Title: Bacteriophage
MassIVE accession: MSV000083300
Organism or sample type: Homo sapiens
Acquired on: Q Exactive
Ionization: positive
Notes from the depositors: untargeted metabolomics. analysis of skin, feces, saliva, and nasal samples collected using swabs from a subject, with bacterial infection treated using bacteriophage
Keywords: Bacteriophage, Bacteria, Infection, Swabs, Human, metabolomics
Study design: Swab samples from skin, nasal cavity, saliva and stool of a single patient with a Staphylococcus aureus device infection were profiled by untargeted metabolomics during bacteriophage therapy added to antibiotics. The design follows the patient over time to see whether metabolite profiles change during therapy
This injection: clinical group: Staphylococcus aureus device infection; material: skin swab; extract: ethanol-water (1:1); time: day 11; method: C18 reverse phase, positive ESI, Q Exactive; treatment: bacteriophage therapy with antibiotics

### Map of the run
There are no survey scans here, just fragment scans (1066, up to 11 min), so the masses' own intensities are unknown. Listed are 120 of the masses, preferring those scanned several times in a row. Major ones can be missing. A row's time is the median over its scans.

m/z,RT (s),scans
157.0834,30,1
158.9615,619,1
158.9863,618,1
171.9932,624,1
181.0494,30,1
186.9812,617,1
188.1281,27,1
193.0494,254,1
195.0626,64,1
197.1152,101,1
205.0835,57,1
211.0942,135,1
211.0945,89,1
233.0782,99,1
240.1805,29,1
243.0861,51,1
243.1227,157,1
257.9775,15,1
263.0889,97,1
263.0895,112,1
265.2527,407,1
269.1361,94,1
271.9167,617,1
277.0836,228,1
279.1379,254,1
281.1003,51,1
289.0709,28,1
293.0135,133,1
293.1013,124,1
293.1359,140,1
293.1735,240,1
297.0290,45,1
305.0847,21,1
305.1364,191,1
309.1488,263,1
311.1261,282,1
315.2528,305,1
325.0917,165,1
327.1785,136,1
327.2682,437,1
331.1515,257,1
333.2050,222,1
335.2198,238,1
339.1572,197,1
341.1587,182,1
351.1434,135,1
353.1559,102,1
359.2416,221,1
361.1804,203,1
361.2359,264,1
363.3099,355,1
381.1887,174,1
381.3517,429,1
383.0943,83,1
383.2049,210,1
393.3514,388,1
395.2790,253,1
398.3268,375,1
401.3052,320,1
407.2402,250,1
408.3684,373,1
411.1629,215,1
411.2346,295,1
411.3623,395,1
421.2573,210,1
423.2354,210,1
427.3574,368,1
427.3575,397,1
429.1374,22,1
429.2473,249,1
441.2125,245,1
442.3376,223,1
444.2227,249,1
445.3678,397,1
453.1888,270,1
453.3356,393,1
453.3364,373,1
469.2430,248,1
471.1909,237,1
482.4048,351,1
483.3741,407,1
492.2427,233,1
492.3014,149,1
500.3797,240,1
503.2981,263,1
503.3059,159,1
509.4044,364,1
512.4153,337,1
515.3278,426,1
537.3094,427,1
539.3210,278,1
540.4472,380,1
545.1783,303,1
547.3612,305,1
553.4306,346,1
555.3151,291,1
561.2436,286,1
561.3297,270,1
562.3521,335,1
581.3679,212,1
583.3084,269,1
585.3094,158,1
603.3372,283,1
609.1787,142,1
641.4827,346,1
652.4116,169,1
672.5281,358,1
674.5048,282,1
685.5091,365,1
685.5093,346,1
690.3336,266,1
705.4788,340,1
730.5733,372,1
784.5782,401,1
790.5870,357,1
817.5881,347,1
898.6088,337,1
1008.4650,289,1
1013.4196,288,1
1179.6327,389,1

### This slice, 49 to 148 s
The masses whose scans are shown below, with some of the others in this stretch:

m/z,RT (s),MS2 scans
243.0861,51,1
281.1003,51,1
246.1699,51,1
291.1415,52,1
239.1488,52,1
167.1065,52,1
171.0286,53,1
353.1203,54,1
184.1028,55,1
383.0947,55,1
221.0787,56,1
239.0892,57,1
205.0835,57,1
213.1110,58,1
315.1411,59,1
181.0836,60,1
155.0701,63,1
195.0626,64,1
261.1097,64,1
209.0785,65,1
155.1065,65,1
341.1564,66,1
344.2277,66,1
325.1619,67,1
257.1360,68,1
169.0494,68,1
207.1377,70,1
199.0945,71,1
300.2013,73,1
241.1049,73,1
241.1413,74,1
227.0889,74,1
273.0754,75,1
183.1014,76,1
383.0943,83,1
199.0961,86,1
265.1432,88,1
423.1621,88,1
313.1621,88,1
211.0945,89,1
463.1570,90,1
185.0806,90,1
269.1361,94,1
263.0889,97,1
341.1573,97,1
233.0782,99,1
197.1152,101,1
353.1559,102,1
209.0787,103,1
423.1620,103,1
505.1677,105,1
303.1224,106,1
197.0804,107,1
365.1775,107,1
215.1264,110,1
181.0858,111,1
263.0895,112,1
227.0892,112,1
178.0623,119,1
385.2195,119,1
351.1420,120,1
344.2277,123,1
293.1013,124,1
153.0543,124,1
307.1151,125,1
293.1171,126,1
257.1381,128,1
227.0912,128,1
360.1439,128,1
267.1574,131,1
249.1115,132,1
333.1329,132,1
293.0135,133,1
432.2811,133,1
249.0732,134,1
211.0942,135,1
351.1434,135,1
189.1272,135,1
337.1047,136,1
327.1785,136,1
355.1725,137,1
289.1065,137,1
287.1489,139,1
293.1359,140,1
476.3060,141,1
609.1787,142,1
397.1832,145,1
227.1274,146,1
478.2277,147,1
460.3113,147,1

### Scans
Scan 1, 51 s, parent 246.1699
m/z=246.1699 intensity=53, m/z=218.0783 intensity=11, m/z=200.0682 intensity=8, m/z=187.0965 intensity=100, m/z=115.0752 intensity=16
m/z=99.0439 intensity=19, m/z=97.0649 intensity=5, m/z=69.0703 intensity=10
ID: Likely formula C12H24NO4 ([M]+, ion C12H24NO4+). Confidence 0.90. Likely class: Organonitrogen compounds.
Peaks:
  69.0703 C5H9+
  97.0649 C6H9O+
  99.0439 C5H7O2+
  115.0752 C6H11O2+
  187.0965 C9H15O4+ (C3H9N lost)
  246.1699 precursor

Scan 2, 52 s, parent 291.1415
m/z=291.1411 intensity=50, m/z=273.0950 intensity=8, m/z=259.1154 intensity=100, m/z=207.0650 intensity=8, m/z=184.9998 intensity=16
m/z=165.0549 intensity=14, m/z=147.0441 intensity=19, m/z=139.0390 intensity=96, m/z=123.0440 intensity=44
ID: Losses from the precursor: CH4O to 259.1154. By mass alone: 123.0440 C7H7O2+. Formula candidates: C11H24NaO7+ 0.48. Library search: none.

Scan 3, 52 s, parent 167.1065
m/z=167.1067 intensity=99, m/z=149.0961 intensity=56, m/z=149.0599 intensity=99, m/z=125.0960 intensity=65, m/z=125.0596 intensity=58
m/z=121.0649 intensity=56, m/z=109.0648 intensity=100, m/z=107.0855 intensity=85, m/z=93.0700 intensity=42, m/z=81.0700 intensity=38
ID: Likely formula C10H14O2 ([M+H]+, ion C10H15O2+). Confidence 0.84.
Peaks:
  81.0700 C6H9+ (C4H6O2 lost)
  93.0700 C7H9+ (C3H6O2 lost)
  107.0855 C8H11+ (C2H4O2 lost)
  109.0648 C7H9O+ (C3H6O lost)
  121.0649 C8H9O+ (C2H6O lost)
  125.0596 C7H9O2+ (C3H6 lost)
  125.0960 C8H13O+ (C2H2O lost)
  149.0961 C10H13O+ (H2O lost)
  167.1067 precursor

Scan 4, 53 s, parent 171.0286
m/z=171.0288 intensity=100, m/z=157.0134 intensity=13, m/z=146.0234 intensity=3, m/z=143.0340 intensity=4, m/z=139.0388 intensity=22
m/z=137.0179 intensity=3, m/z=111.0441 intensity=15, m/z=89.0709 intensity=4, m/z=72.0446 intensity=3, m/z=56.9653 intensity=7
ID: Ion formula probably C7H7O5+. The call may need more than this one scan.

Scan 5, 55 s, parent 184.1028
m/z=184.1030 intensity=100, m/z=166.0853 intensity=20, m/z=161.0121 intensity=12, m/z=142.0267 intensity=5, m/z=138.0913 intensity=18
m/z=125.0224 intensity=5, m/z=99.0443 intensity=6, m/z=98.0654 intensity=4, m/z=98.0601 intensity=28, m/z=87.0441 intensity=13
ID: No confident formula. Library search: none.

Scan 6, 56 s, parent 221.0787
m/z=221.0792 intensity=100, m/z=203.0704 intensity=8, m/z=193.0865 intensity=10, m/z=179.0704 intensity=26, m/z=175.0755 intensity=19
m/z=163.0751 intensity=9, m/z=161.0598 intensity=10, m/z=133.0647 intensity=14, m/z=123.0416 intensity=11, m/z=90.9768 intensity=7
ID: Ion formula probably C10H14NaO4+. This scan alone may not settle the call. Confidence 0.74.
Peaks:
  123.0416 C5H8NaO2+ (C5H6O2 lost)
  133.0647 C9H9O+
  161.0598 C10H9O2+
  163.0751 C10H11O2+
  179.0704 C10H11O3+
  221.0792 precursor

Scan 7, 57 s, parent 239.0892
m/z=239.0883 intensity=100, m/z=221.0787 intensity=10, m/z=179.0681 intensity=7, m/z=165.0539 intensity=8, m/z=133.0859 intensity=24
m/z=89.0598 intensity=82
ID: Likely formula C10H16O5 ([M+Na]+, ion C10H16NaO5+). This scan alone may not settle the call. Confidence 0.85.
Peaks:
  89.0598 C4H9O2+
  133.0859 C6H13O3+
  165.0539 C9H9O3+
  179.0681 C8H12NaO3+ (C2H4O2 lost)
  221.0787 C10H14NaO4+ (H2O lost)
  239.0883 precursor

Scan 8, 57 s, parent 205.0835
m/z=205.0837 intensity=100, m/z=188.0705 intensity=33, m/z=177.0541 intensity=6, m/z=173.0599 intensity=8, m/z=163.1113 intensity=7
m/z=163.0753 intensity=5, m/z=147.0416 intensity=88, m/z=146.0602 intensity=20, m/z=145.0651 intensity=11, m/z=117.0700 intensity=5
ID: Ion formula probably C10H14NaO3+. This scan alone may not settle the call. Confidence 0.79.
Peaks:
  117.0700 C9H9+
  145.0651 C10H9O+
  147.0416 C7H8NaO2+ (C3H6O lost)
  163.0753 C10H11O2+
  205.0837 precursor

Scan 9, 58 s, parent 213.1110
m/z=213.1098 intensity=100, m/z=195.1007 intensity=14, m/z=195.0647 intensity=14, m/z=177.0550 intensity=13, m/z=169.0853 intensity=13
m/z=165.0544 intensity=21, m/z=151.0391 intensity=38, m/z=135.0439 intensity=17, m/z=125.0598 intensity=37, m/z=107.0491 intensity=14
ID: Losses from the precursor: H2O to 195.1007. By mass alone: 125.0598 C7H9O2+, 107.0491 C7H7O+. No confident formula. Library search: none.

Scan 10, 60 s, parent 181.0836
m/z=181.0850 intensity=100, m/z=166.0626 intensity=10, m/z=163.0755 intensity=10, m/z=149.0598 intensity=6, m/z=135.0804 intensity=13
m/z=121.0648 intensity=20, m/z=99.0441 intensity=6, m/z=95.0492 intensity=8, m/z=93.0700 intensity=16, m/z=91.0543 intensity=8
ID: Ion formula probably C8H14NaO3+. The call may need more than this one scan. Confidence 0.72.
Peaks:
  91.0543 C7H7+
  93.0700 C7H9+
  95.0492 C6H7O+
  99.0441 C5H7O2+ (C3H7NaO lost)
  121.0648 C8H9O+
  181.0850 precursor

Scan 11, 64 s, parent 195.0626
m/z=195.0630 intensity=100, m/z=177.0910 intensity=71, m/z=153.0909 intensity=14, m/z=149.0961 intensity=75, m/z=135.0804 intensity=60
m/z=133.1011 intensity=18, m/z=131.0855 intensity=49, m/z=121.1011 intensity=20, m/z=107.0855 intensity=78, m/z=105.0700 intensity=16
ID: Ion formula probably C8H12NaO4+.

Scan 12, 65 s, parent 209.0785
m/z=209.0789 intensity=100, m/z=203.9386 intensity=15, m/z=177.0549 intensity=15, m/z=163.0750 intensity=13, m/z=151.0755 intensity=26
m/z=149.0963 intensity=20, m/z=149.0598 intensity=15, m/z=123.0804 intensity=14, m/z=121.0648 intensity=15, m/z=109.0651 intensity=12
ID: Ion formula probably C9H14NaO4+. This scan alone may not settle the call. Confidence 0.76.
Peaks:
  109.0651 C7H9O+
  121.0648 C8H9O+
  123.0804 C8H11O+ (CH3NaO3 lost)
  149.0598 C9H9O2+
  151.0755 C9H11O2+
  209.0789 precursor

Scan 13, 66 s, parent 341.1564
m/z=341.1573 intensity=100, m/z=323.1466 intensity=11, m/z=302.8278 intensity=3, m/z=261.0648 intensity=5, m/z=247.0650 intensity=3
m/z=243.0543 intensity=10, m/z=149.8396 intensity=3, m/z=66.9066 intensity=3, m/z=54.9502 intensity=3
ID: Ion formula probably C15H26NaO7+. This scan alone may not settle the call.

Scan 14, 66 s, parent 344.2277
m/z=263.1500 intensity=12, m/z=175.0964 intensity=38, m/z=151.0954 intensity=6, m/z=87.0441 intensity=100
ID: Likely formula C14H30O8 ([M+NH4]+, ion C14H34NO8+). This scan alone may not settle the call. Confidence 0.73.
Candidates for C14H30O8 [M+NH4]+, with the chance of each:
  heptaethylene glycol, OCCOCCOCCOCCOCCOCCOCCO (17%)
  other (83%)
Peaks:
  87.0441 C4H7O2+
  175.0964 C8H15O4+

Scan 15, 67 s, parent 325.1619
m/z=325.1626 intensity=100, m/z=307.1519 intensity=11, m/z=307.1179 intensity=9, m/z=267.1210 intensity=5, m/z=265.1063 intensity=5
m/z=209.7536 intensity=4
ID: Ion formula probably C15H26NaO6+.

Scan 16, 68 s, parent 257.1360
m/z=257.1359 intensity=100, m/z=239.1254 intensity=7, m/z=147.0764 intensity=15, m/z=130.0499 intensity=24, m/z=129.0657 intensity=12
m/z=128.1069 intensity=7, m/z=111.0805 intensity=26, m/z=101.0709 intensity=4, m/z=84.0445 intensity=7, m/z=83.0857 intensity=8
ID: Tentatively Decarbamoylsaxitoxin, NC1=NC23C(N1)C(CO)N=C(N)N2CCC3(O)O (C9H16N6O3, [M+H]+). This scan alone may not settle the call. Confidence 0.62.
Candidates for C9H16N6O3 [M+H]+, with the chance of each:
  Decarbamoylsaxitoxin, NC1=NC23C(N1)C(CO)N=C(N)N2CCC3(O)O (62%)
  other (38%)
Peaks:
  84.0445 C4H6NO+
  101.0709 C4H9N2O+
  129.0657 C5H9N2O2+
  130.0499 C5H8NO3+
  147.0764 C5H11N2O3+
  239.1254 C9H15N6O2+ (H2O lost)
  257.1359 precursor

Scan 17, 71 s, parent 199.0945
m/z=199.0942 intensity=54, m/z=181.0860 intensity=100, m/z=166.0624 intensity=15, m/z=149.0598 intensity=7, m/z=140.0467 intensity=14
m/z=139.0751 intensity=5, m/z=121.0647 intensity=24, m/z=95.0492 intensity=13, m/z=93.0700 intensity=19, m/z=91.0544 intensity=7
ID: By mass alone: 121.0647 C8H9O+. No confident formula. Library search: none.

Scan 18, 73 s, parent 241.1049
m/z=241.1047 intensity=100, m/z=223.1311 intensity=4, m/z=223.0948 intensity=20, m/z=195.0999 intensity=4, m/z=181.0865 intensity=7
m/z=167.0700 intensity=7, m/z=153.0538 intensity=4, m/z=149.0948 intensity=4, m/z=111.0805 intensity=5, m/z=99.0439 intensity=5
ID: Ion formula probably C10H18NaO5+. Confidence 0.79.
Peaks:
  99.0439 C5H7O2+
  111.0805 C7H11O+
  153.0538 C8H9O3+
  167.0700 C9H11O3+
  181.0865 C10H13O3+
  195.0999 C9H16NaO3+ (CH2O2 lost)
  223.0948 C10H16NaO4+ (H2O lost)
  241.1047 precursor

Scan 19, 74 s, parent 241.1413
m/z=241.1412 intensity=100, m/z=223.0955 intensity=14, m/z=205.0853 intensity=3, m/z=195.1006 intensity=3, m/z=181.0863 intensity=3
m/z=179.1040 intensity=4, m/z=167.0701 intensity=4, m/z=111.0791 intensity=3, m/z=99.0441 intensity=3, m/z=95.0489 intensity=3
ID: Losses from the precursor: C2H6O to 195.1006. By mass alone: 95.0489 C6H7O+. No confident formula. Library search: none.

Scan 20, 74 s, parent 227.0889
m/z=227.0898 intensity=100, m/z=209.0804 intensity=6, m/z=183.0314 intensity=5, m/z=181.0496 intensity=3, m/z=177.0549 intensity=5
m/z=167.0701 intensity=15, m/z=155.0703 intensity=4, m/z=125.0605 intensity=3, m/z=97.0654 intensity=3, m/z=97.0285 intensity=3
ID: Ion formula probably C9H16NaO5+. This scan alone may not settle the call. Confidence 0.69.
Candidates for C9H16O5 [M+Na]+, with the chance of each:
  [6-hydroxy-2-(hydroxymethyl)-3-methyloxan-4-yl] acetate, CC(=O)OC1CC(O)OC(CO)C1C (11%)
  [4-hydroxy-6-(hydroxymethyl)-5-methyloxan-2-yl] acetate, CC(=O)OC1CC(O)C(C)C(CO)O1 (3%)
  other (86%)
Peaks:
  97.0285 C5H5O2+
  97.0654 C6H9O+
  125.0605 C7H9O2+
  155.0703 C8H11O3+
  167.0701 C9H11O3+
  227.0898 precursor

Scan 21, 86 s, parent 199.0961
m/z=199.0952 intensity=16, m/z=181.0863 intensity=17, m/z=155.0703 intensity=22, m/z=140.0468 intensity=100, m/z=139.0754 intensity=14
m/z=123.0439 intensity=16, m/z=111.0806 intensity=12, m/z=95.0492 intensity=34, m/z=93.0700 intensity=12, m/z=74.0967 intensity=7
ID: Likely formula C10H14O4 ([M+H]+, ion C10H15O4+). This scan alone may not settle the call. Confidence 0.73.
Peaks:
  93.0700 C7H9+
  95.0492 C6H7O+
  111.0806 C7H11O+ (C3H4O3 lost)
  123.0439 C7H7O2+ (C3H8O2 lost)
  139.0754 C8H11O2+ (C2H4O2 lost)
  140.0468 C7H8O3+•
  155.0703 C8H11O3+ (C2H4O lost)
  181.0863 C10H13O3+ (H2O lost)
  199.0952 precursor

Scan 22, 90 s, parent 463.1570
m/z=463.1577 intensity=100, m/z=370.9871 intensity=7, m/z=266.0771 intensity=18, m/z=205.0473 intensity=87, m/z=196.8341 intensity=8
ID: Ion formula probably C21H28NaO10+. Confidence 0.89.
Peaks:
  205.0473 C9H10NaO4+
  266.0771 C11H15NaO6+•
  463.1577 precursor

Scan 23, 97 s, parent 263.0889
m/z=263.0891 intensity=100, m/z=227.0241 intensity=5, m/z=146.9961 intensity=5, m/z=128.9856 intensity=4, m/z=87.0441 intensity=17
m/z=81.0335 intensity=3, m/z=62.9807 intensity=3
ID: Ion formula probably C12H16NaO5+. Another ion of the same compound would help confirm this. Confidence 0.60.
Peaks:
  81.0335 C5H5O+
  87.0441 C4H7O2+
  263.0891 precursor

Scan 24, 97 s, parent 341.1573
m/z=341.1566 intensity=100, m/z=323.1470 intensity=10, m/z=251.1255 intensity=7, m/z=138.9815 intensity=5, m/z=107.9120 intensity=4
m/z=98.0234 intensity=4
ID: Ion formula probably C15H26NaO7+. Confidence 0.52.
Peaks:
  251.1255 C12H20NaO4+ (C3H6O3 lost)
  323.1470 C15H24NaO6+ (H2O lost)
  341.1566 precursor

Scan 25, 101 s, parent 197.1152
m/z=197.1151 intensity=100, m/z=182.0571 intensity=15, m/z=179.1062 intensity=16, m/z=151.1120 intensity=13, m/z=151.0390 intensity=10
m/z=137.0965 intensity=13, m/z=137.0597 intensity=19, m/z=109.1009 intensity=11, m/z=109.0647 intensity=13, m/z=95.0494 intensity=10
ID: By mass alone: 109.1009 C8H13+, 109.0647 C7H9O+. No confident formula. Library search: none.

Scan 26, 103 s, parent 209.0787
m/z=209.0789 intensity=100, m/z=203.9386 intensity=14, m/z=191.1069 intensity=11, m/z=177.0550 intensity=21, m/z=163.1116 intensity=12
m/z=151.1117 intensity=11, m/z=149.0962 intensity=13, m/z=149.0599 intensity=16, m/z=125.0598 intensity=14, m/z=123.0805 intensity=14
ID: Reads as inorganic or metal-containing ion. This scan alone may not settle the call. Confidence 0.78.

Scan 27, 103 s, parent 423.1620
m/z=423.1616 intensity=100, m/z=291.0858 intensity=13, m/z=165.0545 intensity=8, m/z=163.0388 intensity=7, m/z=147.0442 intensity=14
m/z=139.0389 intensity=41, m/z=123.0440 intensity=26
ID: By mass alone: 139.0389 C7H7O3+, 123.0440 C7H7O2+. Formula candidates: C16H27N2O11+ 0.17. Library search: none.

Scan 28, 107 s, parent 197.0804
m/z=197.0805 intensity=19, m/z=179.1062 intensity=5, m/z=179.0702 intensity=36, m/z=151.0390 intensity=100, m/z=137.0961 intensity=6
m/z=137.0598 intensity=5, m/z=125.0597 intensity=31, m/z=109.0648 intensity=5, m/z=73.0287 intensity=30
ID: Tentatively beta-Hydroxypropiovanillone, COc1cc(C(=O)CCO)ccc1O (C10H12O4, [M+H]+). Confidence 0.56. Likely class: Organooxygen compounds.
Candidates for C10H12O4 [M+H]+, with the chance of each:
  beta-Hydroxypropiovanillone, COc1cc(C(=O)CCO)ccc1O (56%)
  3-hydroxy-1-(3-hydroxy-4-methoxyphenyl)propan-1-one, COc1ccc(C(=O)CCO)cc1O (3%)
  other (41%)
Peaks:
  73.0287 C3H5O2+
  109.0648 C7H9O+ (C3H4O3 lost)
  125.0597 C7H9O2+ (C3H4O2 lost)
  137.0598 C8H9O2+ (C2H4O2 lost)
  151.0390 C8H7O3+ (C2H6O lost)
  179.0702 C10H11O3+ (H2O lost)
  197.0805 precursor

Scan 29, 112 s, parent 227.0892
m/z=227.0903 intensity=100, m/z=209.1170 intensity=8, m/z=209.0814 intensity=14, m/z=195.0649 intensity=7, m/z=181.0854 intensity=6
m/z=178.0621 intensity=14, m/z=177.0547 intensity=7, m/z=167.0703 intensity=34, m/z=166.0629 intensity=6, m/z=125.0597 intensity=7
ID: No confident formula. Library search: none.

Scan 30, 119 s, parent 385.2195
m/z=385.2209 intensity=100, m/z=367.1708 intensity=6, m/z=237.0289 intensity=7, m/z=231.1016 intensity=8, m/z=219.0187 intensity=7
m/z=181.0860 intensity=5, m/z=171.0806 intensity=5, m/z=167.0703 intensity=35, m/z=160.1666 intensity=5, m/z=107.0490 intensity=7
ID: By mass alone: 107.0490 C7H7O+. No confident formula. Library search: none.

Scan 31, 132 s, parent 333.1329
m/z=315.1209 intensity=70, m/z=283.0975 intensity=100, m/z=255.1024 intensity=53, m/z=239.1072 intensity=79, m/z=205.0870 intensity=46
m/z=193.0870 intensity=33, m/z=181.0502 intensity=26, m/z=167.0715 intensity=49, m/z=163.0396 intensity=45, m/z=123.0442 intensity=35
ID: Likely formula C18H20O6 ([M+H]+, ion C18H21O6+). Confidence 0.74.
Peaks:
  123.0442 C7H7O2+
  163.0396 C9H7O3+
  181.0502 C9H9O4+
  239.1072 C16H15O2+ (C2H6O4 lost)
  255.1024 C16H15O3+ (C2H6O3 lost)
  283.0975 C17H15O4+

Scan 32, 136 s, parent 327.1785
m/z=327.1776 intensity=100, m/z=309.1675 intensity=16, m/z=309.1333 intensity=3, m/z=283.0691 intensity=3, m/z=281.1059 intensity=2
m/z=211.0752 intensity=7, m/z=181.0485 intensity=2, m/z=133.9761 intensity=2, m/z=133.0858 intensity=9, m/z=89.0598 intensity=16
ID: Losses from the precursor: H2O to 309.1675. By mass alone: 133.0858 C6H13O3+, 89.0598 C4H9O2+. Possible markers: 133.0858 (polyethylene glycol unit), 89.0598 (polyethylene glycol unit). No confident formula. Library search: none.

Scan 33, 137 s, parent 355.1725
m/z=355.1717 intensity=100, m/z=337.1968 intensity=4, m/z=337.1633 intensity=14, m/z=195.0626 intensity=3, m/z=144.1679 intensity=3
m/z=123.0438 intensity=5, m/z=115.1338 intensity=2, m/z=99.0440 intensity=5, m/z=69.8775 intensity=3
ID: Ion formula probably C16H28NaO7+. Confidence 0.65.
Peaks:
  99.0440 C5H7O2+
  123.0438 C7H7O2+
  195.0626 C8H12NaO4+
  337.1633 C16H26NaO6+ (H2O lost)
  355.1717 precursor

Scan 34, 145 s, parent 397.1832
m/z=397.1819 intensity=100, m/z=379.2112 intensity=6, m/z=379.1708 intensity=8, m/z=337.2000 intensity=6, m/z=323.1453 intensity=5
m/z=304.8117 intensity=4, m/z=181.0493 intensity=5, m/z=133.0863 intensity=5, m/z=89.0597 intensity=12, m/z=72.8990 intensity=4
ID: Ion formula probably C18H30NaO8+.

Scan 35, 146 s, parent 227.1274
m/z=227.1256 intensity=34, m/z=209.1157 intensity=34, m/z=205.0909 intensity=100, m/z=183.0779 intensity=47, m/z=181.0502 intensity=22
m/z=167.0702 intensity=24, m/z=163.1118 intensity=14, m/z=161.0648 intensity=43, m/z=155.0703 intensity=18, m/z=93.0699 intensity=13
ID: Likely formula C12H18O4 ([M+H]+, ion C12H19O4+).

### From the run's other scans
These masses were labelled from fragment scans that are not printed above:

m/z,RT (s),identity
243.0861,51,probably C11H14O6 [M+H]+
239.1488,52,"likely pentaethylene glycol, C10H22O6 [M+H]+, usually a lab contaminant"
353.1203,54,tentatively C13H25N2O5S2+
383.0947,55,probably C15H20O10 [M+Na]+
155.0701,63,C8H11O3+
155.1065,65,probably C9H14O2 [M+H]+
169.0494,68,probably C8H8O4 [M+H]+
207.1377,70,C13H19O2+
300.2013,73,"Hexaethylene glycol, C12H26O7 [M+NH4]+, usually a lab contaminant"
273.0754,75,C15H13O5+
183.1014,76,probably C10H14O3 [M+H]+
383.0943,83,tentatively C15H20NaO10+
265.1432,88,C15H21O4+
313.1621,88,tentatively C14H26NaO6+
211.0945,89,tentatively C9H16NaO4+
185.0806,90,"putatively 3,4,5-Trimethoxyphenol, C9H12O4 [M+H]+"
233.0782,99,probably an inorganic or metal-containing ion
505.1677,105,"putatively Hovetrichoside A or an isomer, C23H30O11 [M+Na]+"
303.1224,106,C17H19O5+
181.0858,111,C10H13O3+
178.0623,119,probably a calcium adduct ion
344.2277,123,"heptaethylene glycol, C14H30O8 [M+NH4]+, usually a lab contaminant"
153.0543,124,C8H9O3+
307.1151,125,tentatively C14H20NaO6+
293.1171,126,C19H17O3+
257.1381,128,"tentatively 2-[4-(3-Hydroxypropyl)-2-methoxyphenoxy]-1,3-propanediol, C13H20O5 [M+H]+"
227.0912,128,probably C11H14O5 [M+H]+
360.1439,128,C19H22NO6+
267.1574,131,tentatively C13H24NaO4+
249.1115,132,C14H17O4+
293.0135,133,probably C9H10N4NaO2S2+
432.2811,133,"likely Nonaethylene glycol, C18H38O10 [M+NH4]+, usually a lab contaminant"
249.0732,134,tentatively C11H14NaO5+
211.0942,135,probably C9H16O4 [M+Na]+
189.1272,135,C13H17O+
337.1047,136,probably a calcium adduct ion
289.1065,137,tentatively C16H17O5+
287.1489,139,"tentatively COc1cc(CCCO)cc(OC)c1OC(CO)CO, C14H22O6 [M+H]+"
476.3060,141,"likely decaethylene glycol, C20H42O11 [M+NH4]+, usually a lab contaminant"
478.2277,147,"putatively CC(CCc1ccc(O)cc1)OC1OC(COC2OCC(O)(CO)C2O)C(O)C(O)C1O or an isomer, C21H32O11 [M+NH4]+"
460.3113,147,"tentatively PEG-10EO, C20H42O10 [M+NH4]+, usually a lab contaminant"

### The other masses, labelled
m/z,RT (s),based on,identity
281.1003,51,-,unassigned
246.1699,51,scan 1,probably C12H24NO4 [M]+
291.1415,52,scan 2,unassigned
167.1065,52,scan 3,probably C10H14O2 [M+H]+
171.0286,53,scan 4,tentatively C7H7O5+
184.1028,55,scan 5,unassigned
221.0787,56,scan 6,tentatively C10H14NaO4+
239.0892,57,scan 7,probably C10H16O5 [M+Na]+
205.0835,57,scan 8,tentatively C10H14NaO3+
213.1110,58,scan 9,unassigned
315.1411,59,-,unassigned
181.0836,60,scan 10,tentatively C8H14NaO3+
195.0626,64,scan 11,tentatively C8H12NaO4+
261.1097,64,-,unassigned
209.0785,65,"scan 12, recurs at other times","tentatively C9H14NaO4+ (perhaps background, or a peak's tail)"
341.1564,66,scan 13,tentatively C15H26NaO7+
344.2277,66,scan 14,probably C14H30O8 [M+NH4]+
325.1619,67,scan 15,tentatively C15H26NaO6+
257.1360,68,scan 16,"tentatively Decarbamoylsaxitoxin, C9H16N6O3 [M+H]+"
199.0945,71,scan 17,unassigned
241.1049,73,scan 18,tentatively C10H18NaO5+
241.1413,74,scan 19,unassigned
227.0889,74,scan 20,tentatively C9H16NaO5+
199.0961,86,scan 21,probably C10H14O4 [M+H]+
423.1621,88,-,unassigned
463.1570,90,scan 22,tentatively C21H28NaO10+
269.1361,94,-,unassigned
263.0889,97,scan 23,tentatively C12H16NaO5+
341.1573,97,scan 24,tentatively C15H26NaO7+
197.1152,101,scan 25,unassigned
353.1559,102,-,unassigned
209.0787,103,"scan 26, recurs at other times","probably an inorganic or metal-containing ion (perhaps background, or a peak's tail)"
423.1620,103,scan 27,unassigned
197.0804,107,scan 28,"tentatively beta-Hydroxypropiovanillone, C10H12O4 [M+H]+"
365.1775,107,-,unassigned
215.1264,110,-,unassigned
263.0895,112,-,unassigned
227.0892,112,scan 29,unassigned
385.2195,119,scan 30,unassigned
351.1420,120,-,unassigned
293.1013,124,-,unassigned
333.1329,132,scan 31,probably C18H20O6 [M+H]+
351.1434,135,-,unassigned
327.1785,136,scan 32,unassigned
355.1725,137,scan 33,tentatively C16H28NaO7+
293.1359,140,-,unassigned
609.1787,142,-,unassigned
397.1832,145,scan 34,tentatively C18H30NaO8+
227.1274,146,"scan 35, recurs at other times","probably C12H18O4 [M+H]+ (perhaps background, or a peak's tail)"